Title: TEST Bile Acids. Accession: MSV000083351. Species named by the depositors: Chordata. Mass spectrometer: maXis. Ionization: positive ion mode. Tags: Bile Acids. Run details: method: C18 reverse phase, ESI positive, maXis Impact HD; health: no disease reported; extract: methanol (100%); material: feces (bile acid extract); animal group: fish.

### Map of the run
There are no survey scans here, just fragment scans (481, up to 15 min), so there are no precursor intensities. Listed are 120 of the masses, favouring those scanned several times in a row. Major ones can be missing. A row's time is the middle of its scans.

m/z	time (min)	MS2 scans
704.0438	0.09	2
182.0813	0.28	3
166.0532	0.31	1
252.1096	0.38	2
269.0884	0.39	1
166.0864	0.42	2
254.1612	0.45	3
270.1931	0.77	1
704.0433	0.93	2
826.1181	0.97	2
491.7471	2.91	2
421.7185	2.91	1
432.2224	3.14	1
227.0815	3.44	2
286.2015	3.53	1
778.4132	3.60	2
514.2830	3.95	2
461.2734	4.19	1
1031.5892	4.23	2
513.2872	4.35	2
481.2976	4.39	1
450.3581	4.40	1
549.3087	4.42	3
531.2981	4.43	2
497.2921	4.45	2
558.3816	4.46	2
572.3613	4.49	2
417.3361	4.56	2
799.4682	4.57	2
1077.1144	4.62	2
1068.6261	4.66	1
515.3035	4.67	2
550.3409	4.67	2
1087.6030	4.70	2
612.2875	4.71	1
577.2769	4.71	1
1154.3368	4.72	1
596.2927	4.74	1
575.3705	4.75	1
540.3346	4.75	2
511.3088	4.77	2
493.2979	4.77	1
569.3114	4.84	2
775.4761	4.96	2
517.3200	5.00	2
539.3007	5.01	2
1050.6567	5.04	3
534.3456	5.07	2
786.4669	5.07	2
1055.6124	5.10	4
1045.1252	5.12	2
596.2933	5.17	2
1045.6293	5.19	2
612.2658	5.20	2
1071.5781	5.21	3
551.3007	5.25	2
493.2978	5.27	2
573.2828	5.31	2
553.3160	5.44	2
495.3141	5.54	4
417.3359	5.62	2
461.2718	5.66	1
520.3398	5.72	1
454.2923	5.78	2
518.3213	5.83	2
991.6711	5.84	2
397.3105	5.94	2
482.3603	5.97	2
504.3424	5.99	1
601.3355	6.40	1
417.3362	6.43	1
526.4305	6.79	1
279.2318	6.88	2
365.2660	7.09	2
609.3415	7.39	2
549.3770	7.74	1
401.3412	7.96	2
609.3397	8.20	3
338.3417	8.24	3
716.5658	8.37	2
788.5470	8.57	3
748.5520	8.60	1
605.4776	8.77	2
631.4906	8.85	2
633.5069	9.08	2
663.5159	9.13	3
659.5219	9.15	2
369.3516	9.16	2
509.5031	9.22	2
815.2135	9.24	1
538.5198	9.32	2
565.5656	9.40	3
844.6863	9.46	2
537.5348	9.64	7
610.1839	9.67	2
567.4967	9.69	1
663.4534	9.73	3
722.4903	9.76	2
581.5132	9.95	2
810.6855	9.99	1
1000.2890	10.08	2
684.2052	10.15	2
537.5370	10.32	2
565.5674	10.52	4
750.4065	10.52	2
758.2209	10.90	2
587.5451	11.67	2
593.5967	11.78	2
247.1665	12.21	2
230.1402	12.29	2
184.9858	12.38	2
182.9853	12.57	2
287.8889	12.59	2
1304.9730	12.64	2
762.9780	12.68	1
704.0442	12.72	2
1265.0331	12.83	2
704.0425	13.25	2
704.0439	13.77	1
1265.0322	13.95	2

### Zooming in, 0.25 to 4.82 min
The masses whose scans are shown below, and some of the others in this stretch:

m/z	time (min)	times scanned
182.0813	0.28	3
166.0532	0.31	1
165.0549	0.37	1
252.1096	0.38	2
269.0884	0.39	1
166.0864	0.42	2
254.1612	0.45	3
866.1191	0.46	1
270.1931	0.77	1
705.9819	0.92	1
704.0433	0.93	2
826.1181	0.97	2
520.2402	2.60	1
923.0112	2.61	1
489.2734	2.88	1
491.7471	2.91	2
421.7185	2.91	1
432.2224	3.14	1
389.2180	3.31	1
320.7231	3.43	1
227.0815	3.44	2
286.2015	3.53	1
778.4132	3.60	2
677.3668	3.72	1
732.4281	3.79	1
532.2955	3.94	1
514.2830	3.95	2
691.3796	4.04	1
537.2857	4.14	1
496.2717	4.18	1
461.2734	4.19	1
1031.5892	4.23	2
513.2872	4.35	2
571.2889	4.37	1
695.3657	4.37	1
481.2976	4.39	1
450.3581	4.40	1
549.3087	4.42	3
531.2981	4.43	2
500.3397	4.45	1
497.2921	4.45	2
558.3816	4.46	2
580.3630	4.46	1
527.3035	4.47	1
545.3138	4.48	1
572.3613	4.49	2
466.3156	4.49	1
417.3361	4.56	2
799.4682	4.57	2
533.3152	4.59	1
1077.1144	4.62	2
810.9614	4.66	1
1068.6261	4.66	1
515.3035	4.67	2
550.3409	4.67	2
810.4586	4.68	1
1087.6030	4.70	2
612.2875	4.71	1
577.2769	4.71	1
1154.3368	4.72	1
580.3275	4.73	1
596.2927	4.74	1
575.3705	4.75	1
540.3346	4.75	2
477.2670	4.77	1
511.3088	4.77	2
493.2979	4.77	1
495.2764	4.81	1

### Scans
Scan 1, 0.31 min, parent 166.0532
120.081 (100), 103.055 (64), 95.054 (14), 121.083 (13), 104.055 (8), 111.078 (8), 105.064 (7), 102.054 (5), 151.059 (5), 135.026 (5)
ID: Ion formula probably C5H12NO3S+. The call may need more than this one scan. Some main peaks are unassigned, so the spectrum may be mixed.

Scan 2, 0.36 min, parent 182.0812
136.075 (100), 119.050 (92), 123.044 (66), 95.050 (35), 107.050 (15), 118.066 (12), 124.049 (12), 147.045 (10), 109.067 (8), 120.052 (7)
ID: C9H11NO3, [M+H]+: Tyrosine or an isomer (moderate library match). NC(Cc1ccc(O)cc1)C(=O)O The spectrum does not separate it from o-Tyrosine (NC(Cc1ccccc1O)C(=O)O).
Assigned peaks:
  95.050 C6H7O+ (loss of C3H5NO2)
  107.050 C7H7O+ (loss of C2H5NO2)
  119.050 C8H7O+ (loss of CH5NO2)
  123.044 C7H7O2+ (loss of C2H5NO)
  136.075 C8H10NO+ (loss of CH2O2)
  147.045 C9H7O2+ (loss of H2O + NH3)

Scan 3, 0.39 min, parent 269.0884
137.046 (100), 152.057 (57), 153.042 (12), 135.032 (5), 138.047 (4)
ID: [M+H]+ of C10H12N4O5, probably Inosine, O=c1nc[nH]c2c1ncn2C1OC(CO)C(O)C1O.
Possible structures for C10H12N4O5 [M+H]+ (probability):
  Inosine, O=c1nc[nH]c2c1ncn2C1OC(CO)C(O)C1O: 0.80
  Allopurinol riboside, OCC1OC(n2ncc3c(O)ncnc32)C(O)C1O: 0.04
  not listed: 0.16
Assigned peaks:
  137.046 C5H5N4O+
  152.057 C7H8N2O2+•
  153.042 C7H7NO3+•

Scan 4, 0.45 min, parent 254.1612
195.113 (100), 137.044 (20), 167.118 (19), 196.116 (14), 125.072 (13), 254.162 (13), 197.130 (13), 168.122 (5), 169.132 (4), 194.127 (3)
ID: Ion C11H20N5O2+, likely [M+H]+ of C11H19N5O2; structure open.
Possible structures for C11H19N5O2 [M+H]+ (probability):
  Verpacamide A, NC(N)=NCCCC1NC(=O)C2CCCN2C1=O: 0.51
  not listed: 0.49
Assigned peaks:
  125.072 C6H9N2O+
  167.118 C9H15N2O+ (loss of C2H5N3O)
  195.113 C10H15N2O2+ (loss of CH5N3)
  254.162 precursor

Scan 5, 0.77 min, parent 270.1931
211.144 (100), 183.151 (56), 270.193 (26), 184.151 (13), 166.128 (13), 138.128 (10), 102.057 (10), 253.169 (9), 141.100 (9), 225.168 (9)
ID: Ion C12H24N5O2+, likely [M+H]+ of C12H23N5O2; structure open. Class: Carboxylic acids and derivatives. This scan alone may not settle the call.
Possible structures for C12H23N5O2 [M+H]+ (probability):
  cyclo(L-Leu-Arg), CC(C)CC1NC(=O)C(CCCNC(=N)N)NC1=O: 0.31
  CCC(C)C1NC(=O)C(CCCNC(=N)N)NC1=O (in silico): 0.04
  not listed: 0.65
Assigned peaks:
  138.128 C9H16N+
  211.144 C11H19N2O2+ (loss of CH5N3)
  270.193 precursor

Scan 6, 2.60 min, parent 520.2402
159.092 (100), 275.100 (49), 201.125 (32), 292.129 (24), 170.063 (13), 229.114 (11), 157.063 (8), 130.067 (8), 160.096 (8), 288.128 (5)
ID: Ion formula probably C24H34N5O8+.
Assigned peaks:
  159.092 C10H11N2+
  229.114 C5H17N4O6+
  292.129 C14H18N3O4+

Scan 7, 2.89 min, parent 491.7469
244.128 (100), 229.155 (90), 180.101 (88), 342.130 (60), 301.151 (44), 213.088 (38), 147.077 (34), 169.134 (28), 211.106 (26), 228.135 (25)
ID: Small ions: 169.134 C9H17N2O+.

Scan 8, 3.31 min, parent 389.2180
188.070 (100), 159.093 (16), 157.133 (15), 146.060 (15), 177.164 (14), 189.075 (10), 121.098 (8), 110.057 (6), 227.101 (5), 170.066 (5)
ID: Tentatively CC(C)CC(NC(=O)C(C)N)C(=O)NC(Cc1c[nH]c2ccccc12)C(=O)O or a related isomer (C20H28N4O4, [M+H]+).
Possible structures for C20H28N4O4 [M+H]+ (probability):
  CC(C)CC(NC(=O)C(C)N)C(=O)NC(Cc1c[nH]c2ccccc12)C(=O)O: 0.31
  CCC(C)C(NC(=O)C(C)N)C(=O)NC(Cc1c[nH]c2ccccc12)C(=O)O: 0.04
  not listed: 0.65
Assigned peaks:
  121.098 C4H13N2O2+
  146.060 C9H8NO+
  157.133 C8H17N2O+
  177.164 C13H21+
  188.070 C11H10NO2+

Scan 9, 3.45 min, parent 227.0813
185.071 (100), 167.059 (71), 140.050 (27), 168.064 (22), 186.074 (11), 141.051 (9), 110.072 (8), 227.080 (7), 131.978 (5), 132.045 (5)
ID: Ion formula probably C13H11N2O2+. The call may need more than this one scan.
Possible structures for C13H10N2O2 [M+H]+ (probability):
  methyl 9H-pyrido[3,4-b]indole-3-carboxylate, COC(=O)c1cc2c(cn1)[nH]c1ccccc12: 0.52
  COC(=O)c1nccc2c1[nH]c1ccccc12: 0.06
  not listed: 0.42
Assigned peaks:
  132.045 C8H6NO+ (loss of C5H5NO)
  140.050 C10H6N+ (loss of C3H5NO2)
  185.071 C11H9N2O+ (loss of C2H2O)
  227.080 precursor

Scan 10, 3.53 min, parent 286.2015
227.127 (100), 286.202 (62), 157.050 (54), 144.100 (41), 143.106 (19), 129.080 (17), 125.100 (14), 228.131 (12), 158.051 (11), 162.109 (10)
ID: Composition C15H28NO4+; not identified further.
Assigned peaks:
  143.106 C8H15O2+
  157.050 C7H9O4+
  227.127 C12H19O4+ (loss of C3H9N)
  286.202 precursor

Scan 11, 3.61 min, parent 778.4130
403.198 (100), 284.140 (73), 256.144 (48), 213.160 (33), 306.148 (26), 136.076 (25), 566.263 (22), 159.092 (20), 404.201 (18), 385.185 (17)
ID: Tentatively CCC(C)C(N)C(=O)NC(C(=O)NC(Cc1ccc(O)cc1)C(=O)N1CCCC1C(=O)NC(Cc1c[nH]c2ccccc12)C(=O)NC(C(=O)O)C(C)O)C(C)C or a related isomer (C40H55N7O9, [M+H]+).
Possible structures for C40H55N7O9 [M+H]+ (probability):
  CCC(C)C(N)C(=O)NC(C(=O)NC(Cc1ccc(O)cc1)C(=O)N1CCCC1C(=O)NC(Cc1c[nH]c2ccccc12)C(=O)NC(C(=O)O)C(C)O)C(C)C: 0.23
  not listed: 0.77
Assigned peaks:
  136.076 C8H10NO+
  159.092 C10H11N2+
  213.160 C11H21N2O2+
  256.144 C15H18N3O+
  284.140 C16H18N3O2+
  306.148 C20H20NO2+

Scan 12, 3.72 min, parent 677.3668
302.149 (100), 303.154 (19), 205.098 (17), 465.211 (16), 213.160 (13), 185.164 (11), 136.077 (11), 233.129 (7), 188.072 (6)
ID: Ion C36H49N6O7+, likely [M+H]+ of C36H48N6O7; structure open.
Possible structures for C36H48N6O7 [M+H]+ (probability):
  CCC(C)C(N)C(=O)NC(C(=O)NC(Cc1ccc(O)cc1)C(=O)N1CCCC1C(=O)NC(Cc1c[nH]c2ccccc12)C(=O)O)C(C)C: 0.20
  CCC(C)C(NC(=O)C(N)C(C)C)C(=O)NC(Cc1ccc(O)cc1)C(=O)N1CCCC1C(=O)NC(Cc1c[nH]c2ccccc12)C(=O)O (in silico): 0.13
  not listed: 0.67
Assigned peaks:
  185.164 C10H21N2O+
  213.160 C11H21N2O2+
  233.129 C13H17N2O2+
  302.149 C16H20N3O3+
  465.211 C20H29N6O7+

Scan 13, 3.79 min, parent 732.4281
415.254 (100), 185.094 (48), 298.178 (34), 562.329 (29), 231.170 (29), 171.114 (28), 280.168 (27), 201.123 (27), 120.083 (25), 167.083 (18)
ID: Ion C36H58N7O9+, likely [M+H]+ of C36H57N7O9; structure open.
Assigned peaks:
  171.114 C8H15N2O2+
  185.094 C11H11N3+•
  201.123 C9H17N2O3+
  231.170 C11H23N2O3+
  298.178 C15H20N7+
  415.254 C19H35N4O6+

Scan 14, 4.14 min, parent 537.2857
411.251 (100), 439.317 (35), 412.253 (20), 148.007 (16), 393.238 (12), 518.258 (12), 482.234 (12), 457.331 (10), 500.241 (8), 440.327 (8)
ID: Ion C27H46NaO7S+, likely [M+Na]+ of C27H46O7S; structure open. Another ion of the same compound would help confirm this.
Assigned peaks:
  439.317 C27H44NaO3+ (loss of H2O4S)
  457.331 C27H46NaO4+ (loss of SO3)

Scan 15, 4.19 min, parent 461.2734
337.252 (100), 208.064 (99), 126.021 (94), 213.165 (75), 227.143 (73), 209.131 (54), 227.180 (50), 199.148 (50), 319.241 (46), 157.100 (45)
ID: Unknown.

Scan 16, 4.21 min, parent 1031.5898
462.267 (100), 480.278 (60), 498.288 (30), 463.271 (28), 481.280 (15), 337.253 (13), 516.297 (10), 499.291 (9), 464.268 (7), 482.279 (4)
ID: Composition C52H91N2O14S2+; not identified further.
Assigned peaks:
  462.267 C26H40NO4S+
  464.268 C22H42NO7S+
  480.278 C26H42NO5S+
  482.279 C22H44NO8S+

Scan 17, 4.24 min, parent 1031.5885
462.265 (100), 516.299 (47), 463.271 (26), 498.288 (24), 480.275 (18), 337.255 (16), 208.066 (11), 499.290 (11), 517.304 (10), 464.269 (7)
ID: Composition C52H91N2O14S2+; not identified further.
Assigned peaks:
  208.066 C10H12N2OS+•
  337.255 C21H37OS+

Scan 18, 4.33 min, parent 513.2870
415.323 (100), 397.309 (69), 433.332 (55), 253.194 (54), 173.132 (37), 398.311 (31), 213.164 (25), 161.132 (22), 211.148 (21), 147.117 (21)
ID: Ion formula probably C27H45O7S+. This scan alone may not settle the call.

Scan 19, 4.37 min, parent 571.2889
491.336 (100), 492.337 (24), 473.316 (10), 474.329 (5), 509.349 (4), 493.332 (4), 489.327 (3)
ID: Ion C27H48NaO9S+, likely [M+Na]+ of C27H48O9S; structure open. Another ion of the same compound would help confirm this.
Assigned peaks:
  491.336 C27H48NaO6+ (loss of SO3)

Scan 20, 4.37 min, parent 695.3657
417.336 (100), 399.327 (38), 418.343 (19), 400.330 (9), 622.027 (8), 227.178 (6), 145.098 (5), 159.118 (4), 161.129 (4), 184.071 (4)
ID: Ion C33H59O13S+, likely [M+H]+ of C33H58O13S; structure open.
Assigned peaks:
  159.118 C12H15+
  227.178 C17H23+
  399.327 C27H43O2+
  417.336 C27H45O3+
  418.343 C27H46O3+•

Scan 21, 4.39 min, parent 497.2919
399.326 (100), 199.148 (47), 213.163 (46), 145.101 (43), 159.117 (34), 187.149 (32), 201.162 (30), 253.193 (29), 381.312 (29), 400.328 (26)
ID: [M+H-2H2O]+ of C27H48O8S: 5b-Cyprinol sulfate, CC(CCCC(CO)COS(=O)(=O)O)C1CCC2C3C(O)CC4CC(O)CCC4(C)C3CC(O)C12C, or an isomer much like it.
Possible structures for C27H48O8S [M+H-2H2O]+ (probability):
  CC(CCCC(C)(O)COS(=O)(=O)O)C1CCC2C3C(O)CC4CC(O)CCC4(C)C3CC(O)C12C: 0.07
  5b-Cyprinol sulfate, CC(CCCC(CO)COS(=O)(=O)O)C1CCC2C3C(O)CC4CC(O)CCC4(C)C3CC(O)C12C: 0.07
  not listed: 0.86
Assigned peaks:
  145.101 C11H13+
  159.117 C12H15+
  187.149 C14H19+
  199.148 C15H19+
  399.326 C27H43O2+ (loss of H2O4S)

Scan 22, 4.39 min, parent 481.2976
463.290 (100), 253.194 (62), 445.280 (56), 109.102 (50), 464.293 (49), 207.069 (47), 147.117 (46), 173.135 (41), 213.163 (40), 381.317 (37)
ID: Small ions: 147.117 C11H15+.

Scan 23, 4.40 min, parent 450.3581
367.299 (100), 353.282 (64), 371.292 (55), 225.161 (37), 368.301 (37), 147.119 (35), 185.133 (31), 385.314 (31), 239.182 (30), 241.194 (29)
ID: Ion formula probably C27H48NO4+.

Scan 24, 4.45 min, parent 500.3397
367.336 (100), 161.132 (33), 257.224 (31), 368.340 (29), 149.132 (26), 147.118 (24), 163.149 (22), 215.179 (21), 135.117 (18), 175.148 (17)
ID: Ion C27H50NO5S+, likely [M+NH4]+ of C27H46O5S; structure open.
Possible structures for C27H46O5S [M+NH4]+ (probability):
  larsucosterol, CC(CCCC(C)(C)O)C1CCC2C3CC=C4CC(OS(=O)(=O)O)CCC4(C)C3CCC12C: 0.25
  CC(C)CCC(O)C(C)C1CCC2C3CC=C4CC(OS(=O)(=O)O)CCC4(C)C3CCC12C: 0.14
  hydroxycholesterol 24-sulfate, CC(C)C(CCC(C)C1CCC2C3CC=C4CC(O)CCC4(C)C3CCC12C)OS(=O)(=O)O: 0.07
  CC(CCCC(C)C1CCC2C3CC=C4CCCCC4(C)C3CCC12C)C(O)OS(=O)(=O)O: 0.05
  not listed: 0.49
Assigned peaks:
  135.117 C10H15+
  147.118 C11H15+
  149.132 C11H17+
  161.132 C12H17+
  163.149 C12H19+
  175.148 C13H19+
  215.179 C16H23+

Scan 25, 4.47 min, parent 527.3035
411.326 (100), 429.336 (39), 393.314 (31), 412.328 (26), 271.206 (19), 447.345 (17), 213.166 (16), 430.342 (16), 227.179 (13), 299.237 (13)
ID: Ion C28H47O7S+, likely [M+H]+ of C28H46O7S; structure open.

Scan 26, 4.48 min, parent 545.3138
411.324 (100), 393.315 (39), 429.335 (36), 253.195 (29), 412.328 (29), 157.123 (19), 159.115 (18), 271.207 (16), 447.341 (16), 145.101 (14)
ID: Ion C28H49O8S+, likely [M+H]+ of C28H48O8S; structure open. Some main peaks are unassigned, so the spectrum may be mixed.

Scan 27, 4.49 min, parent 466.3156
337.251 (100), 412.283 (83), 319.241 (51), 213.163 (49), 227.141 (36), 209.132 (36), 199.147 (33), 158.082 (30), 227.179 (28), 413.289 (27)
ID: Formula C26H43NO6, ion [M+H]+. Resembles glycocholic acid (CC(CCC(=O)NCC(=O)O)C1CCC2C3C(O)CC4CC(O)CCC4(C)C3CC(O)C12C) but not peak for peak; possibly an isomer.
Assigned peaks:
  209.132 C16H17+
  213.163 C16H21+
  227.179 C17H23+
  319.241 C24H31+
  337.251 C24H33O+
  412.283 C26H38NO3+ (loss of 3 H2O)

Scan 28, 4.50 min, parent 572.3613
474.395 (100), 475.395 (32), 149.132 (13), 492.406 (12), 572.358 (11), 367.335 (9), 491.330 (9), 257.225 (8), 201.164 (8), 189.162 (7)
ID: Precursor loses SO3 to 492.406. Small ions: 149.132 C11H17+.

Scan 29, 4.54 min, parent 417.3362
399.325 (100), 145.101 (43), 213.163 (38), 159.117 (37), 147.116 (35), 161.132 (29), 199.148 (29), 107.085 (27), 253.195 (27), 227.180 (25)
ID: Composition C27H45O3+; not identified further.
Assigned peaks:
  107.085 C8H11+
  145.101 C11H13+
  147.116 C11H15+
  159.117 C12H15+
  161.132 C12H17+
  199.148 C15H19+
  213.163 C16H21+
  227.180 C17H23+
  399.325 C27H43O2+ (loss of H2O)

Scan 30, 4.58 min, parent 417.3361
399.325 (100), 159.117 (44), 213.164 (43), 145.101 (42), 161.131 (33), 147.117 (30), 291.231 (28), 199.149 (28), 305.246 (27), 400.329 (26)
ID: Composition C27H45O3+; not identified further. Class: Steroids and steroid derivatives.
Assigned peaks:
  145.101 C11H13+
  147.117 C11H15+
  159.117 C12H15+
  213.164 C16H21+
  291.231 C19H31O2+
  305.246 C20H33O2+
  399.325 C27H43O2+ (loss of H2O)

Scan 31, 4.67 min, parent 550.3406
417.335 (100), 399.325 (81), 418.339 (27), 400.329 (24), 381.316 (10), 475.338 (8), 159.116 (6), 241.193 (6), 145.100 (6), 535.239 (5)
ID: Ion formula probably C27H52NO8S+. Another ion of the same compound would help confirm this.

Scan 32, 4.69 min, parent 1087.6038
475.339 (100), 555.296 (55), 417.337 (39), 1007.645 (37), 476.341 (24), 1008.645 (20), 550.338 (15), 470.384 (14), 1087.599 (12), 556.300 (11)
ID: Composition C54H96NaO16S2+; not identified further.
Assigned peaks:
  417.337 C27H45O3+
  1007.645 C54H96NaO13S+ (loss of SO3)
  1087.599 precursor

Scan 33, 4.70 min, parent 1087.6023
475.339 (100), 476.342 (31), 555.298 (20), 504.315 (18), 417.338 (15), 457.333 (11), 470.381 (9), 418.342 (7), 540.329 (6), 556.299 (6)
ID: Composition C54H96NaO16S2+; not identified further.
Assigned peaks:
  417.338 C27H45O3+

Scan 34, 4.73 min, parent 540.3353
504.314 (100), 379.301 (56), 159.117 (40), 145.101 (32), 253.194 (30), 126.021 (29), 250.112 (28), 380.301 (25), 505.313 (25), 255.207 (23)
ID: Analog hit: Taurocholic acid | CC(CCC(O)=NCCS(=O)(=O)O)C1CCC2C3C(O)CC4CC(O)CCC4(C)C3CC(O)C12C | [M+H-H2O]+ | delta +42.0470 | +C3H6. That gives C29H50NO6S+. The formula is firmer than the structure.
Assigned peaks:
  126.021 C2H8NO3S+
  145.101 C11H13+
  159.117 C12H15+
  250.112 C10H20NO4S+
  253.194 C19H25+
  379.301 C27H39O+
  504.314 C29H46NO4S+ (loss of 2 H2O)

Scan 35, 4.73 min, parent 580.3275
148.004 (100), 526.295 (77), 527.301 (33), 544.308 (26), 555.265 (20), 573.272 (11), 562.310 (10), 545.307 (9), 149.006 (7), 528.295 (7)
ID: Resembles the [M+Na]+ spectrum of (((3a,7a,14a)-3,7,14-trihydroxy-24-oxocholan-24-yl)amino)ethanesulfonic acid (CC(CCC(=O)NCCS(=O)(=O)O)C1CCC2(O)C3C(O)CC4CC(O)CCC4(C)C3CCC12C, m/z 538.2809); the precursor differs by +C3H6. Formula C29H51NO7S, [M+Na]+. The formula is firmer than the structure.
Assigned peaks:
  148.004 C2H7NNaO3S+
  528.295 C25H47NNaO7S+ (loss of C4H4)

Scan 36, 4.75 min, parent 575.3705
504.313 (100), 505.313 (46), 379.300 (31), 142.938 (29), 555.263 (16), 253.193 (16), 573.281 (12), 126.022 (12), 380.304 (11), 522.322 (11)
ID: Elutes with scan 35, and the two masses fit one molecule, C29H51NO7S, as [M+Na]+ there and [M+NH4]+ here. So this ion is probably C29H55N2O7S+.
Assigned peaks:
  126.022 C2H8NO3S+
  504.313 C29H46NO4S+
  522.322 C29H48NO5S+ (loss of 2 H2O + NH3)

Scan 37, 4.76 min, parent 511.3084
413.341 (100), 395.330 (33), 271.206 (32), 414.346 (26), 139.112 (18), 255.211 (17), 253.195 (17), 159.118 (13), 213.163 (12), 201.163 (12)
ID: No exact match. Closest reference: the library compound, CC(CCC(CCO)OS(=O)(=O)O)C1CCC2C3C(O)CC4CC(O)CCC4(C)C3CC(O)C12C ([M+H-2H2O]+ 483.2775), shifted by +28.0313 (+C2H4). That gives C28H47O6S+. The scaffold is a hypothesis.
Assigned peaks:
  159.118 C12H15+
  201.163 C15H21+
  213.163 C16H21+
  253.195 C19H25+
  255.211 C19H27+
  271.206 C19H27O+
  413.341 C28H45O2+ (loss of H2O4S)

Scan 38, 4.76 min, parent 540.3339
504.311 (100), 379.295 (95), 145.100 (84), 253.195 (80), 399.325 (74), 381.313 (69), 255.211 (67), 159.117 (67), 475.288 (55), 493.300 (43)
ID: Ion formula probably C29H50NO6S+. Another ion of the same compound would help confirm this.
Assigned peaks:
  145.100 C11H13+
  159.117 C12H15+
  253.195 C19H25+
  255.211 C19H27+
  399.325 C27H43O2+
  475.288 C28H43O4S+
  493.300 C28H45O5S+ (loss of CH5NO)

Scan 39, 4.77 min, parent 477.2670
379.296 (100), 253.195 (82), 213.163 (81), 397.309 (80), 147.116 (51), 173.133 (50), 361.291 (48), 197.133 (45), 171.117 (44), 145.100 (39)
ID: Precursor loses SO3 to 397.309. Small ions: 173.133 C13H17+, 171.117 C13H15+, 147.116 C11H15+.

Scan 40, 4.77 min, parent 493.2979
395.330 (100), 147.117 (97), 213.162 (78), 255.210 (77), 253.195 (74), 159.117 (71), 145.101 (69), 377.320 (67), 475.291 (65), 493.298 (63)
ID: Ion formula probably C28H45O5S+.
Assigned peaks:
  145.101 C11H13+
  147.117 C11H15+
  159.117 C12H15+
  253.195 C19H25+
  255.210 C19H27+
  395.330 C28H43O+ (loss of H2O4S)
  493.298 precursor

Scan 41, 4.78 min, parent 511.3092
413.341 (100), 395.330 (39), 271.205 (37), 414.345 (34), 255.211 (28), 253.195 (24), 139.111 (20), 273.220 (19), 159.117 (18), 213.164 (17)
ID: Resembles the [M+H-2H2O]+ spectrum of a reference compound (CC(CCC(CCO)OS(=O)(=O)O)C1CCC2C3C(O)CC4CC(O)CCC4(C)C3CC(O)C12C, m/z 483.2775); the precursor differs by +C2H4. That gives C28H47O6S+. The scaffold is a hypothesis.
Assigned peaks:
  159.117 C12H15+
  213.164 C16H21+
  253.195 C19H25+
  255.211 C19H27+
  271.205 C19H27O+
  273.220 C19H29O+
  413.341 C28H45O2+ (loss of H2O4S)

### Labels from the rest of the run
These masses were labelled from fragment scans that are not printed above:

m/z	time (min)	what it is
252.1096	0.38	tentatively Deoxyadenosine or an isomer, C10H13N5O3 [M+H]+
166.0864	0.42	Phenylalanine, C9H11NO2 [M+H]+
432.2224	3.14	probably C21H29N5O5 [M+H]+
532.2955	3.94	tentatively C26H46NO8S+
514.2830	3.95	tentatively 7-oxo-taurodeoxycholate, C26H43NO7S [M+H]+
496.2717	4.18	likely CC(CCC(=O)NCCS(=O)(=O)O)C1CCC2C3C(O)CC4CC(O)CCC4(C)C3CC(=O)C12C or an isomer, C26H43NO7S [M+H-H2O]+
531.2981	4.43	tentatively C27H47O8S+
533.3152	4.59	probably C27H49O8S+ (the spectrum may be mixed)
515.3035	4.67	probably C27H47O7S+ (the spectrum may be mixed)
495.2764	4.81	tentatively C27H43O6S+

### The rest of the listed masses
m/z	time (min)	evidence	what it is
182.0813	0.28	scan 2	tentatively Tyrosine or an isomer, C9H11NO3 [M+H]+
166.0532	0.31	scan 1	tentatively C5H12NO3S+ (the spectrum may be mixed)
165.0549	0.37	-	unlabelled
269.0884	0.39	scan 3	likely Inosine, C10H12N4O5 [M+H]+
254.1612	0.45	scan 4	probably C11H19N5O2 [M+H]+
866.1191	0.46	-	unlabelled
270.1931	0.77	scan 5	probably C12H23N5O2 [M+H]+
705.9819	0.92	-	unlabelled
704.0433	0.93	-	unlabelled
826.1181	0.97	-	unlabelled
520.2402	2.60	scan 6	tentatively C24H34N5O8+
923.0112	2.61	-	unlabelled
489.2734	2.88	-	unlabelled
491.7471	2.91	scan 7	unlabelled
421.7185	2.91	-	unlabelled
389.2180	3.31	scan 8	tentatively CC(C)CC(NC(=O)C(C)N)C(=O)NC(Cc1c[nH]c2ccccc12)C(=O)O or an isomer, C20H28N4O4 [M+H]+
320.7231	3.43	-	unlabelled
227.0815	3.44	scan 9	tentatively C13H11N2O2+
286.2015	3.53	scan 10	C15H28NO4+
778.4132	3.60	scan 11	tentatively CCC(C)C(N)C(=O)NC(C(=O)NC(Cc1ccc(O)cc1)C(=O)N1CCCC1C(=O)NC(Cc1c[nH]c2ccccc12)C(=O)NC(C(=O)O)C(C)O)C(C)C or an isomer, C40H55N7O9 [M+H]+
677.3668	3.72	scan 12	probably C36H48N6O7 [M+H]+
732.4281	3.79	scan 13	probably C36H57N7O9 [M+H]+
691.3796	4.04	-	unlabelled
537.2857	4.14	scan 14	probably C27H46O7S [M+Na]+
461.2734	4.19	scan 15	unlabelled
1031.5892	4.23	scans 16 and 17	C52H91N2O14S2+
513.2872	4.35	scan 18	tentatively C27H45O7S+
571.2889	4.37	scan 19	probably C27H48O9S [M+Na]+
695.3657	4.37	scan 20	probably C33H58O13S [M+H]+
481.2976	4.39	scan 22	unlabelled
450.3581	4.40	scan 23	tentatively C27H48NO4+
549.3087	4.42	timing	probably [M+H]+ of the molecule that gives 571.2889 (C27H48O9S)
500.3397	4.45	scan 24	probably C27H46O5S [M+NH4]+
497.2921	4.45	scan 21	5b-Cyprinol sulfate or an isomer, C27H48O8S [M+H-2H2O]+
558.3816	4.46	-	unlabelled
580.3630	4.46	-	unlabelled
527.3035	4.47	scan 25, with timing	probably [M+H-H2O]+ of the molecule that gives 545.3138 (C28H48O8S)
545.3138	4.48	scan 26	probably C28H48O8S [M+H]+ (the spectrum may be mixed)
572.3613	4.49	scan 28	unlabelled
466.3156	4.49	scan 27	tentatively glycocholic acid or an isomer, C26H43NO6 [M+H]+
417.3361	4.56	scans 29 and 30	C27H45O3+
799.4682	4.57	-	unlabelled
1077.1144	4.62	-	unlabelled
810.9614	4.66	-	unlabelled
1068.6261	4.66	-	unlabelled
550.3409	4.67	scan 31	tentatively C27H52NO8S+
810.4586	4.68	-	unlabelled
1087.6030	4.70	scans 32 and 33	C54H96NaO16S2+
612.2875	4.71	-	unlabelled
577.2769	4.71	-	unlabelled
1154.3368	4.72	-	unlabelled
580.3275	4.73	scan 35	probably C29H51NO7S [M+Na]+
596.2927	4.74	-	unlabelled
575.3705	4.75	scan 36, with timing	probably [M+NH4]+ of the molecule that gives 580.3275 (C29H51NO7S)
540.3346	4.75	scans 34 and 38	C29H50NO6S+
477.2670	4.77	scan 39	unlabelled
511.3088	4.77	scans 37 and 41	C28H47O6S+
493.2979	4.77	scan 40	tentatively C28H45O5S+

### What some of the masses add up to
- At 4.37 min, 2 masses probably come from one molecule, C27H48O9S: 571.2889 [M+Na]+ and 549.3087 [M+H]+.
- At 4.48 min, 2 masses probably come from one molecule, C28H48O8S: 545.3138 [M+H]+ and 527.3035 [M+H-H2O]+.
- At 4.73 min, 2 masses probably come from one molecule, C29H51NO7S: 580.3275 [M+Na]+ and 575.3705 [M+NH4]+.